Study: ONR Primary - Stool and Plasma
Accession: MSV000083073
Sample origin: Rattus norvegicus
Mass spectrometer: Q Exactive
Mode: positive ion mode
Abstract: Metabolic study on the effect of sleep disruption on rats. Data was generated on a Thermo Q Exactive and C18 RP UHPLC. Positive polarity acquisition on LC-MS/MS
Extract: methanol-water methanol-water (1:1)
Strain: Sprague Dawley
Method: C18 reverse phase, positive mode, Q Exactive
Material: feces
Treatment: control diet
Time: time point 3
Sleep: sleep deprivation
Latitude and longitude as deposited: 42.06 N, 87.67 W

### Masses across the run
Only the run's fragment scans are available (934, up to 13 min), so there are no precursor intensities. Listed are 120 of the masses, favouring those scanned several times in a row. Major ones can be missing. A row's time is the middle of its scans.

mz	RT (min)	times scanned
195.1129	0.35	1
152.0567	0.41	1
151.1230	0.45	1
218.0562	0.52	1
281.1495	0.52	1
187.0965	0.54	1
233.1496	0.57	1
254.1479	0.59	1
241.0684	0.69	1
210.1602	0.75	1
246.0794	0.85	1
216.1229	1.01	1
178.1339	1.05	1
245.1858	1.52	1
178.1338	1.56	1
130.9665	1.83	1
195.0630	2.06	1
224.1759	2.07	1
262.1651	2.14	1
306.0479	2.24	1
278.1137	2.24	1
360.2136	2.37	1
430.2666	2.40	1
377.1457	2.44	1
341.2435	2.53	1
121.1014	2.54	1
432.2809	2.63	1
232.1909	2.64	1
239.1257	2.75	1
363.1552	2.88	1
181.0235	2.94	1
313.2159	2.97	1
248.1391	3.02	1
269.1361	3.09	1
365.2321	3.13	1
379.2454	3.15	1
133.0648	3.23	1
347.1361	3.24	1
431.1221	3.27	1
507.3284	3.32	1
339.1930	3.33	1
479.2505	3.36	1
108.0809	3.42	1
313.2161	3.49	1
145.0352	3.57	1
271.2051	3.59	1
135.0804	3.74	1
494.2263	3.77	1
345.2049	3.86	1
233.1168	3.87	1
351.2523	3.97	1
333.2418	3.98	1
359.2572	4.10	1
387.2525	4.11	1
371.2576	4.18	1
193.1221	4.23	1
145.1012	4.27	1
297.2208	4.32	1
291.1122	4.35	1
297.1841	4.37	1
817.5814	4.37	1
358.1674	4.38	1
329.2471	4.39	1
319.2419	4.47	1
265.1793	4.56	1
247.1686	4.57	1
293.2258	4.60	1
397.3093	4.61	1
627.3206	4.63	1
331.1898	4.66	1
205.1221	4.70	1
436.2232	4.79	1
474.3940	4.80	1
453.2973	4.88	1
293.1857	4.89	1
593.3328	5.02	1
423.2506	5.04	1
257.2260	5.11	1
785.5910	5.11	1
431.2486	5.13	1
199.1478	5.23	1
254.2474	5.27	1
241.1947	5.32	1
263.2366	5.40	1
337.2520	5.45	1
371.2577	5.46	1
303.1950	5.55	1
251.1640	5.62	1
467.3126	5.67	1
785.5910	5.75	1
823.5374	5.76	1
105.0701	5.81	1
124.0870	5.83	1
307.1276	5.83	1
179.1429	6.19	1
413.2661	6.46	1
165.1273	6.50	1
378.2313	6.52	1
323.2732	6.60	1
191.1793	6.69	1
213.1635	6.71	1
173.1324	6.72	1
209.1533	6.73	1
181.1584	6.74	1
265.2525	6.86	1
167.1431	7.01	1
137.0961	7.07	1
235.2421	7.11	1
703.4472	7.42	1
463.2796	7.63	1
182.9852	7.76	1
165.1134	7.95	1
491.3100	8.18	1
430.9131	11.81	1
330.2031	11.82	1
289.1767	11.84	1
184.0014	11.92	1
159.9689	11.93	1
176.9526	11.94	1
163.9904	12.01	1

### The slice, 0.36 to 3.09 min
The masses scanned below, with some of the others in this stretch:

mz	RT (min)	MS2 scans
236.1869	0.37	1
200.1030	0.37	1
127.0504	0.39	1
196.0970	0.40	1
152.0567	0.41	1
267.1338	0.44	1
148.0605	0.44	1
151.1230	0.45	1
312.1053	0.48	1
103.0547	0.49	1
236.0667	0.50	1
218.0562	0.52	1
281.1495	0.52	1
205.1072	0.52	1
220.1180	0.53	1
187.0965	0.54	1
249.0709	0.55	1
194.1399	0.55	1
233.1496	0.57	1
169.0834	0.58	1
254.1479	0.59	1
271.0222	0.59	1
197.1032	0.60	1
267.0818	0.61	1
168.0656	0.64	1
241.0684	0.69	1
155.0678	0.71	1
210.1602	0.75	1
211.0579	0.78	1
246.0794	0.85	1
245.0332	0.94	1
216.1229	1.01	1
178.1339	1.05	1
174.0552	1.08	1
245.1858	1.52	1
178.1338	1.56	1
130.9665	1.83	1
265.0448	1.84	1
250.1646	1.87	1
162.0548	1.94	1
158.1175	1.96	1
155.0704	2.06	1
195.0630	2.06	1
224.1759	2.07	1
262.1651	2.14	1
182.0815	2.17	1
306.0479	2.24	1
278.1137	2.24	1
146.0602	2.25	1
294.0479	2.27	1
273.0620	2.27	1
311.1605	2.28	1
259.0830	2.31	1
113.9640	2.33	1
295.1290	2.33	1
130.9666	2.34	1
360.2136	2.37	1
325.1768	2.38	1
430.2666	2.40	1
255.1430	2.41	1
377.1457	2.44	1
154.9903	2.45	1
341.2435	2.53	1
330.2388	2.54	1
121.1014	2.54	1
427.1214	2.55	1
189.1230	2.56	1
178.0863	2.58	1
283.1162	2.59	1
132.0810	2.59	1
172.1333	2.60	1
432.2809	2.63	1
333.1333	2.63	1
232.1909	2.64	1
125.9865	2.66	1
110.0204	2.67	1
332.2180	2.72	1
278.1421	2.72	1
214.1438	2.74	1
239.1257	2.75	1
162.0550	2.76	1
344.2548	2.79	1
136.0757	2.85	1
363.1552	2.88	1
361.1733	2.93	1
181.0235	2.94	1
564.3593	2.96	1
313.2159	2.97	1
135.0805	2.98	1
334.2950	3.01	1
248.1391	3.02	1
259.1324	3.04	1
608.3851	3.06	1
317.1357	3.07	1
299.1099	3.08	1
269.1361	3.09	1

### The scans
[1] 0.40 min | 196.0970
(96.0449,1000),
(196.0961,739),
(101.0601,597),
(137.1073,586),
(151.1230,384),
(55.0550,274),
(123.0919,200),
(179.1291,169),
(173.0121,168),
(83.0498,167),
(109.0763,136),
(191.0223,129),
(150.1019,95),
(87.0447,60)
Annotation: Likely formula C10H13NO3 ([M+H]+, ion C10H14NO3+).
Structure candidates for C10H13NO3 [M+H]+, most likely first: 0.10 5-(4-oxo-1-pyridinyl)pentanoic acid, O=C(O)CCCCn1ccc(=O)cc1; 0.90 not listed
Fragment ions: 55.0550 C4H7+ (loss of C6H7NO3); 83.0498 C5H7O+ (loss of C5H7NO2); 87.0447 C4H7O2+ (loss of C6H7NO); 96.0449 C5H6NO+ (loss of C5H8O2); 101.0601 C5H9O2+ (loss of C5H5NO); 196.0961 C10H14NO3+ precursor

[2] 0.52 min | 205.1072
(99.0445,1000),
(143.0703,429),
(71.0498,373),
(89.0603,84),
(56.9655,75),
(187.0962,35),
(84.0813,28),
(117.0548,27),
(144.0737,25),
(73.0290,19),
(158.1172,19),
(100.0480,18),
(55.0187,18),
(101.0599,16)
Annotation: Tentatively 2-(2-hydroxyethoxy)ethyl 4-oxopentanoate, CC(=O)CCC(=O)OCCOCCO (C9H16O5, [M+H]+).
Structure candidates for C9H16O5 [M+H]+, most likely first: 0.63 2-(2-hydroxyethoxy)ethyl 4-oxopentanoate, CC(=O)CCC(=O)OCCOCCO; 0.37 not listed
Fragment ions: 71.0498 C4H7O+ (loss of C5H10O4); 89.0603 C4H9O2+ (loss of C5H8O3); 99.0445 C5H7O2+ (loss of C4H10O3); 143.0703 C7H11O3+ (loss of C2H6O2)

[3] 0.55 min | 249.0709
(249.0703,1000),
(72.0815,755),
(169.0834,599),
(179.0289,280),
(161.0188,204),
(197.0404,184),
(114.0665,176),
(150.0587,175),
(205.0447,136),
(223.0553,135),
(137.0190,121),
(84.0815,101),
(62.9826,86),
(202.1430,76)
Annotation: Appears at about the same time as scan 2, and together they fit one molecule, C9H16O5, as [M+H]+ there and [M+2Na-H]+ here. From this scan alone: Fragments with one fitting formula: 114.0665 C4H8N3O+, 84.0815 C5H10N+. Formula: undetermined. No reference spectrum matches.

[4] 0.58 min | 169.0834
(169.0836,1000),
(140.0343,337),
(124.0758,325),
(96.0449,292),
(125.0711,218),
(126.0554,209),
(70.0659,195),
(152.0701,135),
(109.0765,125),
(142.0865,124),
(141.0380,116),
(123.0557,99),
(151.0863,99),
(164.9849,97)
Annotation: Tentative composition C5H9N6O+. Another ion of the same compound would help confirm this.

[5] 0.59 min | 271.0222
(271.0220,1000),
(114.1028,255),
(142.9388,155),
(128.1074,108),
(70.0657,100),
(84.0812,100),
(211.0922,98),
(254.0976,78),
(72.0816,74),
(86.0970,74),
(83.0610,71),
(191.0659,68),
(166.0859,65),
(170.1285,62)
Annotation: Precursor loses SO3 to 191.0659. Fragments with one fitting formula: 83.0610 C4H7N2+, 70.0657 C4H8N+. Often a marker: 70.0657 (proline immonium); isomers are possible. Formula: undetermined. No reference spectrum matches.

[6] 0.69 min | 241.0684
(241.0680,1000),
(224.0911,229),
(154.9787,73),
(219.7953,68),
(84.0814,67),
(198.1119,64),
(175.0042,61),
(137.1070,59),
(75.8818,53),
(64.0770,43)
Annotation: Formula: undetermined. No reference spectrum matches.

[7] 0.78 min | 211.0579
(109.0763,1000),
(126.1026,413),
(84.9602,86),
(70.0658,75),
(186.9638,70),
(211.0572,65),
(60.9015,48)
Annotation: Formula: undetermined. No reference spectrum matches.

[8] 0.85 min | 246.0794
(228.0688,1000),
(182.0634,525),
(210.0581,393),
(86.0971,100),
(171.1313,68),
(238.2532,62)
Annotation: Likely formula C10H15NO4S ([M+H]+, ion C10H16NO4S+).
Structure candidates for C10H15NO4S [M+H]+, most likely first: 0.17 O=C(O)CCCCC1SCC2NC(=O)OC21; 0.05 O=C(O)CCCCC(=O)NC1CCSC1=O (in silico); 0.78 not listed
Fragment ions: 86.0971 C5H12N+ (loss of C5H4O4S); 182.0634 C9H12NOS+ (loss of CH2O2 + H2O); 210.0581 C10H12NO2S+ (loss of 2 H2O); 228.0688 C10H14NO3S+ (loss of H2O)

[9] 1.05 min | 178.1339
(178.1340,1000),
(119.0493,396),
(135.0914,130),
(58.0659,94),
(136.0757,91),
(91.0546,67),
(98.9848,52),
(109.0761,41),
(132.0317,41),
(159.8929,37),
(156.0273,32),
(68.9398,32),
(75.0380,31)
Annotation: Tentative composition C10H16N3+. This scan alone may not settle the call.

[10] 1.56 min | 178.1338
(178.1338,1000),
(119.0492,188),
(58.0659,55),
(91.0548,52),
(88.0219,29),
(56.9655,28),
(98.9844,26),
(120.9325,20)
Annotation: Tentative composition C10H16N3+.

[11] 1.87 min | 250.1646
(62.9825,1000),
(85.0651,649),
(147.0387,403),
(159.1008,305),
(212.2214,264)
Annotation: Tentative composition C11H24NO5+. This scan alone may not settle the call.

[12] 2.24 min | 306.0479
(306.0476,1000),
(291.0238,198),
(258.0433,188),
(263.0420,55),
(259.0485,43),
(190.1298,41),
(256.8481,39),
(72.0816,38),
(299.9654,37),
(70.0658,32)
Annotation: Precursor loses HNCO to 263.0420. Fragments with one fitting formula: 72.0816 C4H10N+, 70.0658 C4H8N+. Often a marker: 70.0658 (proline immonium); isomers are possible. Formula: undetermined. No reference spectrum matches.

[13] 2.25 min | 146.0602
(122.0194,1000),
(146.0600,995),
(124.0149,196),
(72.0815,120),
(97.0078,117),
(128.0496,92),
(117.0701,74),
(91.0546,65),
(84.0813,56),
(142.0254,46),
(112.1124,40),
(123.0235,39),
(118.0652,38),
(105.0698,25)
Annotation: The ion is C9H8NO+. Some main peaks are unassigned, so the spectrum may be mixed.

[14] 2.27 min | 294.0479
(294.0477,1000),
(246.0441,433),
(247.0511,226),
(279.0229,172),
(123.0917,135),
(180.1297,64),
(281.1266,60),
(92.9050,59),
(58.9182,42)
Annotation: Precursor loses CH4S to 246.0441. Formula: undetermined. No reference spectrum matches.

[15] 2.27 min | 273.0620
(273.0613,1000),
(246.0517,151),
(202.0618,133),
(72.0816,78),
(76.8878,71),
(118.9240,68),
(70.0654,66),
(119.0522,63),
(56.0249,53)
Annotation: Tentative composition C12H9N4O4+. This scan alone may not settle the call.

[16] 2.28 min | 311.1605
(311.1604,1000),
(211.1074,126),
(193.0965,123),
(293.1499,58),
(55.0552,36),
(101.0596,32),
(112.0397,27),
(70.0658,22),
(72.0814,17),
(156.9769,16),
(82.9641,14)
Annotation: Tentative composition C15H23N2O5+.
Structure candidates for C15H22N2O5 [M+H]+, most likely first: 0.31 5-[[3-(4-carboxybutoxy)-2-pyridinyl]amino]pentanoic acid, O=C(O)CCCCNc1ncccc1OCCCCC(=O)O; 0.03 O=C(O)CCCCN(CCCCC(=O)O)c1ncccc1O (in silico); 0.66 not listed
Fragment ions: 55.0552 C4H7+; 70.0658 C4H8N+; 72.0814 C4H10N+; 101.0596 C5H9O2+; 112.0397 C5H6NO2+ (loss of C10H17NO3); 193.0965 C10H13N2O2+ (loss of C5H10O3); 211.1074 C10H15N2O3+ (loss of C5H8O2); 293.1499 C15H21N2O4+ (loss of H2O); 311.1604 C15H23N2O5+ precursor

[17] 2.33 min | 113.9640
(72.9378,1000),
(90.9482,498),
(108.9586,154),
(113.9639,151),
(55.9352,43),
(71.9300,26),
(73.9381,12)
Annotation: Likely iron adduct ion: FeC2H4NO+.

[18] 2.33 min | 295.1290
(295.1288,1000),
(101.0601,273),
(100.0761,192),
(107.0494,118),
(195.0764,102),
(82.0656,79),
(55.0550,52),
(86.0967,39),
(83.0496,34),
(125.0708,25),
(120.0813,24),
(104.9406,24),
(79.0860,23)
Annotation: Tentative composition C14H19N2O5+.
Fragment ions: 55.0550 C4H7+; 82.0656 C5H8N+; 83.0496 C5H7O+; 86.0967 C5H12N+; 100.0761 C5H10NO+ (loss of C9H9NO4); 101.0601 C5H9O2+ (loss of C9H10N2O3); 107.0494 C7H7O+ (loss of C7H12N2O4); 120.0813 C8H10N+ (loss of C6H9NO5); 125.0708 C6H9N2O+ (loss of C8H10O4); 195.0764 C9H11N2O3+ (loss of C5H8O2); 295.1288 C14H19N2O5+ precursor

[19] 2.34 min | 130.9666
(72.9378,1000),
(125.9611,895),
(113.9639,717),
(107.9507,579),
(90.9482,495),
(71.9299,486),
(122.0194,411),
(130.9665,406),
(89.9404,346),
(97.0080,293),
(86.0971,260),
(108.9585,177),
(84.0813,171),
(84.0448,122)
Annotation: Reads as inorganic or metal-containing ion.

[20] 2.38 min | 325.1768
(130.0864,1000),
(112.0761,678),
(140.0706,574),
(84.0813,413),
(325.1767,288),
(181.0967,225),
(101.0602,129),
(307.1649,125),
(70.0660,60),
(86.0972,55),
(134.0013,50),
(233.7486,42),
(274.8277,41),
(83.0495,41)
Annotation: Tentative composition C16H25N2O5+.
Fragment ions: 70.0660 C4H8N+; 83.0495 C5H7O+; 84.0813 C5H10N+; 86.0972 C5H12N+; 101.0602 C5H9O2+; 112.0761 C6H10NO+; 130.0864 C6H12NO2+ (loss of C10H13NO3); 140.0706 C7H10NO2+ (loss of C9H15NO3); 181.0967 C9H13N2O2+ (loss of C7H12O3); 307.1649 C16H23N2O4+ (loss of H2O); 325.1767 C16H25N2O5+ precursor

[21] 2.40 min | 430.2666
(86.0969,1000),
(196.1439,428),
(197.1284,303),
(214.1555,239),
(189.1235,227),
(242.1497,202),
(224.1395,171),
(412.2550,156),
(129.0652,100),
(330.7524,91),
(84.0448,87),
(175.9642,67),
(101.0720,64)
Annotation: Likely formula C19H35N5O6 ([M+H]+, ion C19H36N5O6+). Class: Polypeptides.
Structure candidates for C19H35N5O6 [M+H]+, most likely first: 0.17 CC(C)CC(NC(=O)C(N)CCC(N)=O)C(=O)NC(CC(C)C)C(=O)NCC(=O)O; 0.83 not listed
Fragment ions: 84.0448 C4H6NO+; 86.0969 C5H12N+; 101.0720 C4H9N2O+; 129.0652 C5H9N2O2+; 189.1235 C8H17N2O3+; 196.1439 C10H18N3O+; 197.1284 C10H17N2O2+; 214.1555 C10H20N3O2+; 224.1395 C11H18N3O2+; 242.1497 C11H20N3O3+ (loss of C8H16N2O3); 412.2550 C19H34N5O5+ (loss of H2O)

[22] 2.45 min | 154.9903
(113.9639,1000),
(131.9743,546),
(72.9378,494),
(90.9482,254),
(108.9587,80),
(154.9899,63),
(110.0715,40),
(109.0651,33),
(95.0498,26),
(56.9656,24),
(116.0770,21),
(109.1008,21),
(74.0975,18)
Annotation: Reads as inorganic or metal-containing ion.

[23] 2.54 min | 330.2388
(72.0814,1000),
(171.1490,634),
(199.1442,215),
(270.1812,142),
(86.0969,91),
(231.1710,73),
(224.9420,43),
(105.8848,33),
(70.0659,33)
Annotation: Likely formula C16H31N3O4 ([M+H]+, ion C16H32N3O4+).
Structure candidates for C16H31N3O4 [M+H]+, most likely first: 0.29 Val-Val-Leu, CC(C)CC(NC(=O)C(NC(=O)C(N)C(C)C)C(C)C)C(=O)O; 0.18 Val-Val-Ile, CCC(C)C(NC(=O)C(NC(=O)C(N)C(C)C)C(C)C)C(=O)O; 0.53 not listed
Fragment ions: 72.0814 C4H10N+; 86.0969 C5H12N+; 171.1490 C9H19N2O+ (loss of C7H13NO3); 199.1442 C10H19N2O2+ (loss of C6H13NO2); 231.1710 C11H23N2O3+ (loss of C5H9NO); 270.1812 C13H24N3O3+ (loss of C3H8O)

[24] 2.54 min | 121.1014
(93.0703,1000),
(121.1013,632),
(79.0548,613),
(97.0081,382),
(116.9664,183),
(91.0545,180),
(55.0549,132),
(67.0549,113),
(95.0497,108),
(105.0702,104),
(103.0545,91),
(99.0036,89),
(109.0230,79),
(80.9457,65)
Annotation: Likely formula C9H14O ([M+H-H2O]+, ion C9H13+). This scan alone may not settle the call.
Structure candidates for C9H14O [M+H-H2O]+, most likely first: 0.05 cyclonona-2,6-dien-1-ol, OC1C=CCCC=CCC1; 0.03 nona-3,5,7-trien-2-ol, CC=CC=CC=CC(C)O; 0.92 not listed
Fragment ions: 55.0549 C4H7+ (loss of C5H6); 67.0549 C5H7+ (loss of C4H6); 79.0548 C6H7+ (loss of C3H6); 91.0545 C7H7+ (loss of C2H6); 93.0703 C7H9+ (loss of C2H4); 105.0702 C8H9+ (loss of CH4); 121.1013 C9H13+ precursor

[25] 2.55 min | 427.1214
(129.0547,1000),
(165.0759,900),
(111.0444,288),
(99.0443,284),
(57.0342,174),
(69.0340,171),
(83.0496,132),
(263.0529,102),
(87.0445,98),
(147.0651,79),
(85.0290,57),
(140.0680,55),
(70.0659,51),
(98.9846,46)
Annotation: Fragments with one fitting formula: 129.0547 C6H9O3+, 111.0444 C6H7O2+, 99.0443 C5H7O2+, 87.0445 C4H7O2+, 85.0290 C4H5O2+, 83.0496 C5H7O+, 70.0659 C4H8N+, 69.0340 C4H5O+, 57.0342 C3H5O+. Formula: undetermined. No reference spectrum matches.

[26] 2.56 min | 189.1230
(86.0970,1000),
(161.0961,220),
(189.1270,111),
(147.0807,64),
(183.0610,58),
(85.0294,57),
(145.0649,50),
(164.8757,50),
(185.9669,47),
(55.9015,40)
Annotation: Likely formula C8H16N2O3 ([M+H]+, ion C8H17N2O3+).
Structure candidates for C8H16N2O3 [M+H]+, most likely first: 0.11 CCCNC(C)C(=O)NCC(=O)O (in silico); 0.04 Gly-Leu, CC(C)CC(NC(=O)CN)C(=O)O; 0.03 Gly-Ile, CCC(C)C(NC(=O)CN)C(=O)O; 0.82 not listed
Fragment ions: 85.0294 C4H5O2+ (loss of C4H12N2O); 86.0970 C5H12N+ (loss of C3H5NO3)

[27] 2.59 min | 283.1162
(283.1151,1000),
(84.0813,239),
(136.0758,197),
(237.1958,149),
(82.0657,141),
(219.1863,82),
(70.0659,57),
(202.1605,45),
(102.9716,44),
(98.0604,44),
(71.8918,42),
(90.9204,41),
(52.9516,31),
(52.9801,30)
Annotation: Fragments with one fitting formula: 136.0758 C8H10NO+, 98.0604 C5H8NO+, 84.0813 C5H10N+, 82.0657 C5H8N+, 70.0659 C4H8N+. Often a marker: 136.0758 (tyrosine immonium), 84.0813 (lysine or pipecolate immonium), 70.0659 (proline immonium); isomers are possible. Formula: undetermined. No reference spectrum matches.

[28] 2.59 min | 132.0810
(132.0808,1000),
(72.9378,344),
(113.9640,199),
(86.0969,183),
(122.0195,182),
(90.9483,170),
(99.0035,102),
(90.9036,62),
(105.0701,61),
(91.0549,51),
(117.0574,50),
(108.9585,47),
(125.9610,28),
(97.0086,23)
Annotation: Tentative composition C9H10N+. Some main peaks are unassigned, so the spectrum may be mixed.

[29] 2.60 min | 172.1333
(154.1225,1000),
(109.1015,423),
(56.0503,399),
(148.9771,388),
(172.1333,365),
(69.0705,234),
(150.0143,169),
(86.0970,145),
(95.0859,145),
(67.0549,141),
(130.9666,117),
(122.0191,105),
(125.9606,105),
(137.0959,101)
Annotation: Tentatively gabapentin, NCC1(CC(=O)O)CCCCC1 (C9H17NO2, [M+H]+).
Structure candidates for C9H17NO2 [M+H]+, most likely first: 0.70 gabapentin, NCC1(CC(=O)O)CCCCC1; 0.30 not listed
Fragment ions: 56.0503 C3H6N+ (loss of C6H12O2); 67.0549 C5H7+ (loss of C4H11NO2); 69.0705 C5H9+ (loss of C4H9NO2); 86.0970 C5H12N+ (loss of C4H6O2); 95.0859 C7H11+ (loss of C2H7NO2); 109.1015 C8H13+ (loss of CH5NO2); 137.0959 C9H13O+ (loss of H2O + NH3); 154.1225 C9H16NO+ (loss of H2O); 172.1333 C9H18NO2+ precursor

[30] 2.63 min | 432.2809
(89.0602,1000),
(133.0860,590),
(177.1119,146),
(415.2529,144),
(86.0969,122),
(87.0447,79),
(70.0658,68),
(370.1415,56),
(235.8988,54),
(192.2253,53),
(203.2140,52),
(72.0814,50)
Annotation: [M+NH4]+ of C18H38O10, probably Nonaethylene glycol, OCCOCCOCCOCCOCCOCCOCCOCCOCCO. Class: Organooxygen compounds.
Structure candidates for C18H38O10 [M+NH4]+, most likely first: 0.86 Nonaethylene glycol, OCCOCCOCCOCCOCCOCCOCCOCCOCCO; 0.14 not listed
Fragment ions: 87.0447 C4H7O2+; 89.0602 C4H9O2+; 133.0860 C6H13O3+; 177.1119 C8H17O4+; 415.2529 C18H39O10+ (loss of NH3)

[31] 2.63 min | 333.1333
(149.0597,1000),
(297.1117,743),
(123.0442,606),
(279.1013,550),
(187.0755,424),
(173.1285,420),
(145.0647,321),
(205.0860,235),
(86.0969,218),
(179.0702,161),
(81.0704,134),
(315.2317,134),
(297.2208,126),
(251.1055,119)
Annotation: Precursor loses 2 H2O to 297.1117, 3 H2O to 279.1013, C6H10O4 to 187.0755. Fragments with one fitting formula: 123.0442 C7H7O2+, 86.0969 C5H12N+, 81.0704 C6H9+. Often a marker: 86.0969 (leucine or isoleucine immonium); isomers are possible. Formula: undetermined. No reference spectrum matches.

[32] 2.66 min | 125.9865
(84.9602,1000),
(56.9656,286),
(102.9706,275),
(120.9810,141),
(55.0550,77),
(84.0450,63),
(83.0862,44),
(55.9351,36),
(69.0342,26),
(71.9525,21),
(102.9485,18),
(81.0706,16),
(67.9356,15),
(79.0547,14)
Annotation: Likely calcium adduct ion: CaC3H4NO2+.

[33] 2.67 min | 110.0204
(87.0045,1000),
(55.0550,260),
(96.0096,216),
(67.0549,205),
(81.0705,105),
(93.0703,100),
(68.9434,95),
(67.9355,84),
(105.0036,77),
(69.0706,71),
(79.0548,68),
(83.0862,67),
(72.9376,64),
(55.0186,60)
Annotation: Reads as inorganic or metal-containing ion. This scan alone may not settle the call.

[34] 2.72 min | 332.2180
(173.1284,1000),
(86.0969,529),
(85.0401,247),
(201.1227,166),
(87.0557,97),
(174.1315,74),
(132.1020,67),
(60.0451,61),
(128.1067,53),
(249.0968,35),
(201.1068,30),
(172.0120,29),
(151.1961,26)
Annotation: Likely formula C15H29N3O5 ([M+H]+, ion C15H30N3O5+). Class: Carboxylic acids and derivatives.
Structure candidates for C15H29N3O5 [M+H]+, most likely first: 0.16 Ser-Ile-Ile, CCC(C)C(NC(=O)C(NC(=O)C(N)CO)C(C)CC)C(=O)O; 0.10 Ser-Ile-Leu, CCC(C)C(NC(=O)C(N)CO)C(=O)NC(CC(C)C)C(=O)O; 0.04 Ser-Leu-Leu, CC(C)CC(NC(=O)C(CC(C)C)NC(=O)C(N)CO)C(=O)O; 0.04 Ser-Leu-Ile, CCC(C)C(NC(=O)C(CC(C)C)NC(=O)C(N)CO)C(=O)O; 0.66 not listed
Fragment ions: 60.0451 C2H6NO+; 85.0401 C3H5N2O+; 86.0969 C5H12N+; 87.0557 C3H7N2O+; 128.1067 C7H14NO+; 132.1020 C6H14NO2+; 173.1284 C8H17N2O2+ (loss of C7H13NO3); 201.1227 C9H17N2O3+ (loss of C6H13NO2)

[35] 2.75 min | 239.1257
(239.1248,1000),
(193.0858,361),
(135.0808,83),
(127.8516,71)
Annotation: The ion is C11H20NaO4+. Another ion of the same compound would help confirm this.

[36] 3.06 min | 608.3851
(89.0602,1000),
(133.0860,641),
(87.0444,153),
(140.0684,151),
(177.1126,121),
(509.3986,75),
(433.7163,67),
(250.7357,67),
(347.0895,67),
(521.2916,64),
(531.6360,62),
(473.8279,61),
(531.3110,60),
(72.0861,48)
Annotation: [M+NH4]+ of C26H54O14, probably HO-PEG13-OH, OCCOCCOCCOCCOCCOCCOCCOCCOCCOCCOCCOCCOCCO. Class: Organooxygen compounds. This scan alone may not settle the call.
Structure candidates for C26H54O14 [M+NH4]+, most likely first: 0.79 HO-PEG13-OH, OCCOCCOCCOCCOCCOCCOCCOCCOCCOCCOCCOCCOCCO; 0.21 not listed
Fragment ions: 87.0444 C4H7O2+; 89.0602 C4H9O2+; 133.0860 C6H13O3+; 177.1126 C8H17O4+

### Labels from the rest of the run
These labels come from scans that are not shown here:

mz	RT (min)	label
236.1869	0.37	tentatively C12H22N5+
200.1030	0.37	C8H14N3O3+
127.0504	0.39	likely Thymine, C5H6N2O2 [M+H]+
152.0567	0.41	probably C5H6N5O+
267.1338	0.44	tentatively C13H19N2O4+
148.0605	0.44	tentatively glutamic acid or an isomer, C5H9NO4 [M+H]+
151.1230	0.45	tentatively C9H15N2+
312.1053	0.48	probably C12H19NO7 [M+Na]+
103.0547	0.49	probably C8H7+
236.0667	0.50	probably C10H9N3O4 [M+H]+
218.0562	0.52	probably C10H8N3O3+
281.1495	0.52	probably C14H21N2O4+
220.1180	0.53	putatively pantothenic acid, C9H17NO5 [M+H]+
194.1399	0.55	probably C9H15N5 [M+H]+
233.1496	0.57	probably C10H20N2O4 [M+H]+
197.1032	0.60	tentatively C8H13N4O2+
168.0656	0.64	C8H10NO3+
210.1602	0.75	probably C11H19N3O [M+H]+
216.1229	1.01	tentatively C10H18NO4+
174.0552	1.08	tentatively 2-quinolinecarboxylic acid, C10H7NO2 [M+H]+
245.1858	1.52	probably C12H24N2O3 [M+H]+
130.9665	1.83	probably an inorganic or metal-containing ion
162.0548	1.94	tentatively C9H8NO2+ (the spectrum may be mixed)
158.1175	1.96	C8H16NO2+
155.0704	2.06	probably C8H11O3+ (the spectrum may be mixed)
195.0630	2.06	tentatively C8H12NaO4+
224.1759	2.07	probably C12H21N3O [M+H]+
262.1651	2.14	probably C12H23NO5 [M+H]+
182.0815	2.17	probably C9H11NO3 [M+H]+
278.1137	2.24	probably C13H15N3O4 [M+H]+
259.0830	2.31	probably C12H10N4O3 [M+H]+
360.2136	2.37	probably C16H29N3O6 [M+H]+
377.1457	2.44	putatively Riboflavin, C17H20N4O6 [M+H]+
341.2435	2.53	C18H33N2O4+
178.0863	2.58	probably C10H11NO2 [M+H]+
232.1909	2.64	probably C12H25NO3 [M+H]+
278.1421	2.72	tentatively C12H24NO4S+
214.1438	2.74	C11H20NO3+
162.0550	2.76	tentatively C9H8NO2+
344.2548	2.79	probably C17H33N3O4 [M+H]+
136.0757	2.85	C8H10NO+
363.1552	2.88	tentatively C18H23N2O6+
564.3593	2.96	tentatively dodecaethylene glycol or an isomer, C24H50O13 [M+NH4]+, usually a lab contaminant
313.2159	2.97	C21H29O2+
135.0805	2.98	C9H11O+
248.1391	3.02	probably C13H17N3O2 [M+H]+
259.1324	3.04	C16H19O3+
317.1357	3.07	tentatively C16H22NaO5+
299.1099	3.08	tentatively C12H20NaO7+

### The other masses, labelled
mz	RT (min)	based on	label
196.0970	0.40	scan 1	probably C10H13NO3 [M+H]+
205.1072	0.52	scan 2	tentatively 2-(2-hydroxyethoxy)ethyl 4-oxopentanoate, C9H16O5 [M+H]+, usually a lab contaminant
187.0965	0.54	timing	probably [M+H-H2O]+ of the molecule that gives 205.1072 (tentatively 2-(2-hydroxyethoxy)ethyl 4-oxopentanoate), usually a lab contaminant
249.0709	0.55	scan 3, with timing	probably [M+2Na-H]+ of the molecule that gives 205.1072 (tentatively 2-(2-hydroxyethoxy)ethyl 4-oxopentanoate), usually a lab contaminant
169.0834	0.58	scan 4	tentatively C5H9N6O+
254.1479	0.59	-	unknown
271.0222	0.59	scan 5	unknown
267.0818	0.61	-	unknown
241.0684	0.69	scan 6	unknown
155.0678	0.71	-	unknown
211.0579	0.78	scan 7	unknown
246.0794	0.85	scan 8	probably C10H15NO4S [M+H]+
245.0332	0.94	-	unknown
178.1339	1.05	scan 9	tentatively C10H16N3+
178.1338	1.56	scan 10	tentatively C10H16N3+
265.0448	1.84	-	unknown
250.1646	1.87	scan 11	tentatively C11H24NO5+
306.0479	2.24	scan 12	unknown
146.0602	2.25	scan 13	probably C9H8NO+ (the spectrum may be mixed)
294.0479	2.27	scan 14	unknown
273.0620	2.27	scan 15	tentatively C12H9N4O4+
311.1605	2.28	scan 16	tentatively C15H23N2O5+
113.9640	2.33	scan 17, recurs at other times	probably an iron adduct ion (perhaps background, or a peak's tail)
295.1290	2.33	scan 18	tentatively C14H19N2O5+
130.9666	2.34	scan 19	probably an inorganic or metal-containing ion
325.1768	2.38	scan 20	tentatively C16H25N2O5+
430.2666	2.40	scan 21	probably C19H35N5O6 [M+H]+
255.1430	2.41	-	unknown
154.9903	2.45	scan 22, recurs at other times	probably an inorganic or metal-containing ion (perhaps background, or a peak's tail)
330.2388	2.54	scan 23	probably C16H31N3O4 [M+H]+
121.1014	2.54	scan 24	probably C9H14O [M+H-H2O]+
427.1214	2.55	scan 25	unknown
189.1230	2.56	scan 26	probably C8H16N2O3 [M+H]+
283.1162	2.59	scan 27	unknown
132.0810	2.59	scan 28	tentatively C9H10N+ (the spectrum may be mixed)
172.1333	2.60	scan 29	tentatively gabapentin, C9H17NO2 [M+H]+
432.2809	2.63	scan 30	likely Nonaethylene glycol, C18H38O10 [M+NH4]+, usually a lab contaminant
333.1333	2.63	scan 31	unknown
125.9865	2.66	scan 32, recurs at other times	probably a calcium adduct ion (perhaps background, or a peak's tail)
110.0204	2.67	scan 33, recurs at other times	probably an inorganic or metal-containing ion (perhaps background, or a peak's tail)
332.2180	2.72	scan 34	probably C15H29N3O5 [M+H]+
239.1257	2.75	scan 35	probably C11H20NaO4+
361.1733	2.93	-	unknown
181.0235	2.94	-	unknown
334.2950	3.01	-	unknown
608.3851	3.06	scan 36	likely HO-PEG13-OH, C26H54O14 [M+NH4]+, usually a lab contaminant
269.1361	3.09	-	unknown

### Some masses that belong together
- At 0.52 min, 3 masses probably come from one molecule, tentatively 2-(2-hydroxyethoxy)ethyl 4-oxopentanoate (C9H16O5), usually a lab contaminant: 205.1072 [M+H]+, 187.0965 [M+H-H2O]+ and 249.0709 [M+2Na-H]+.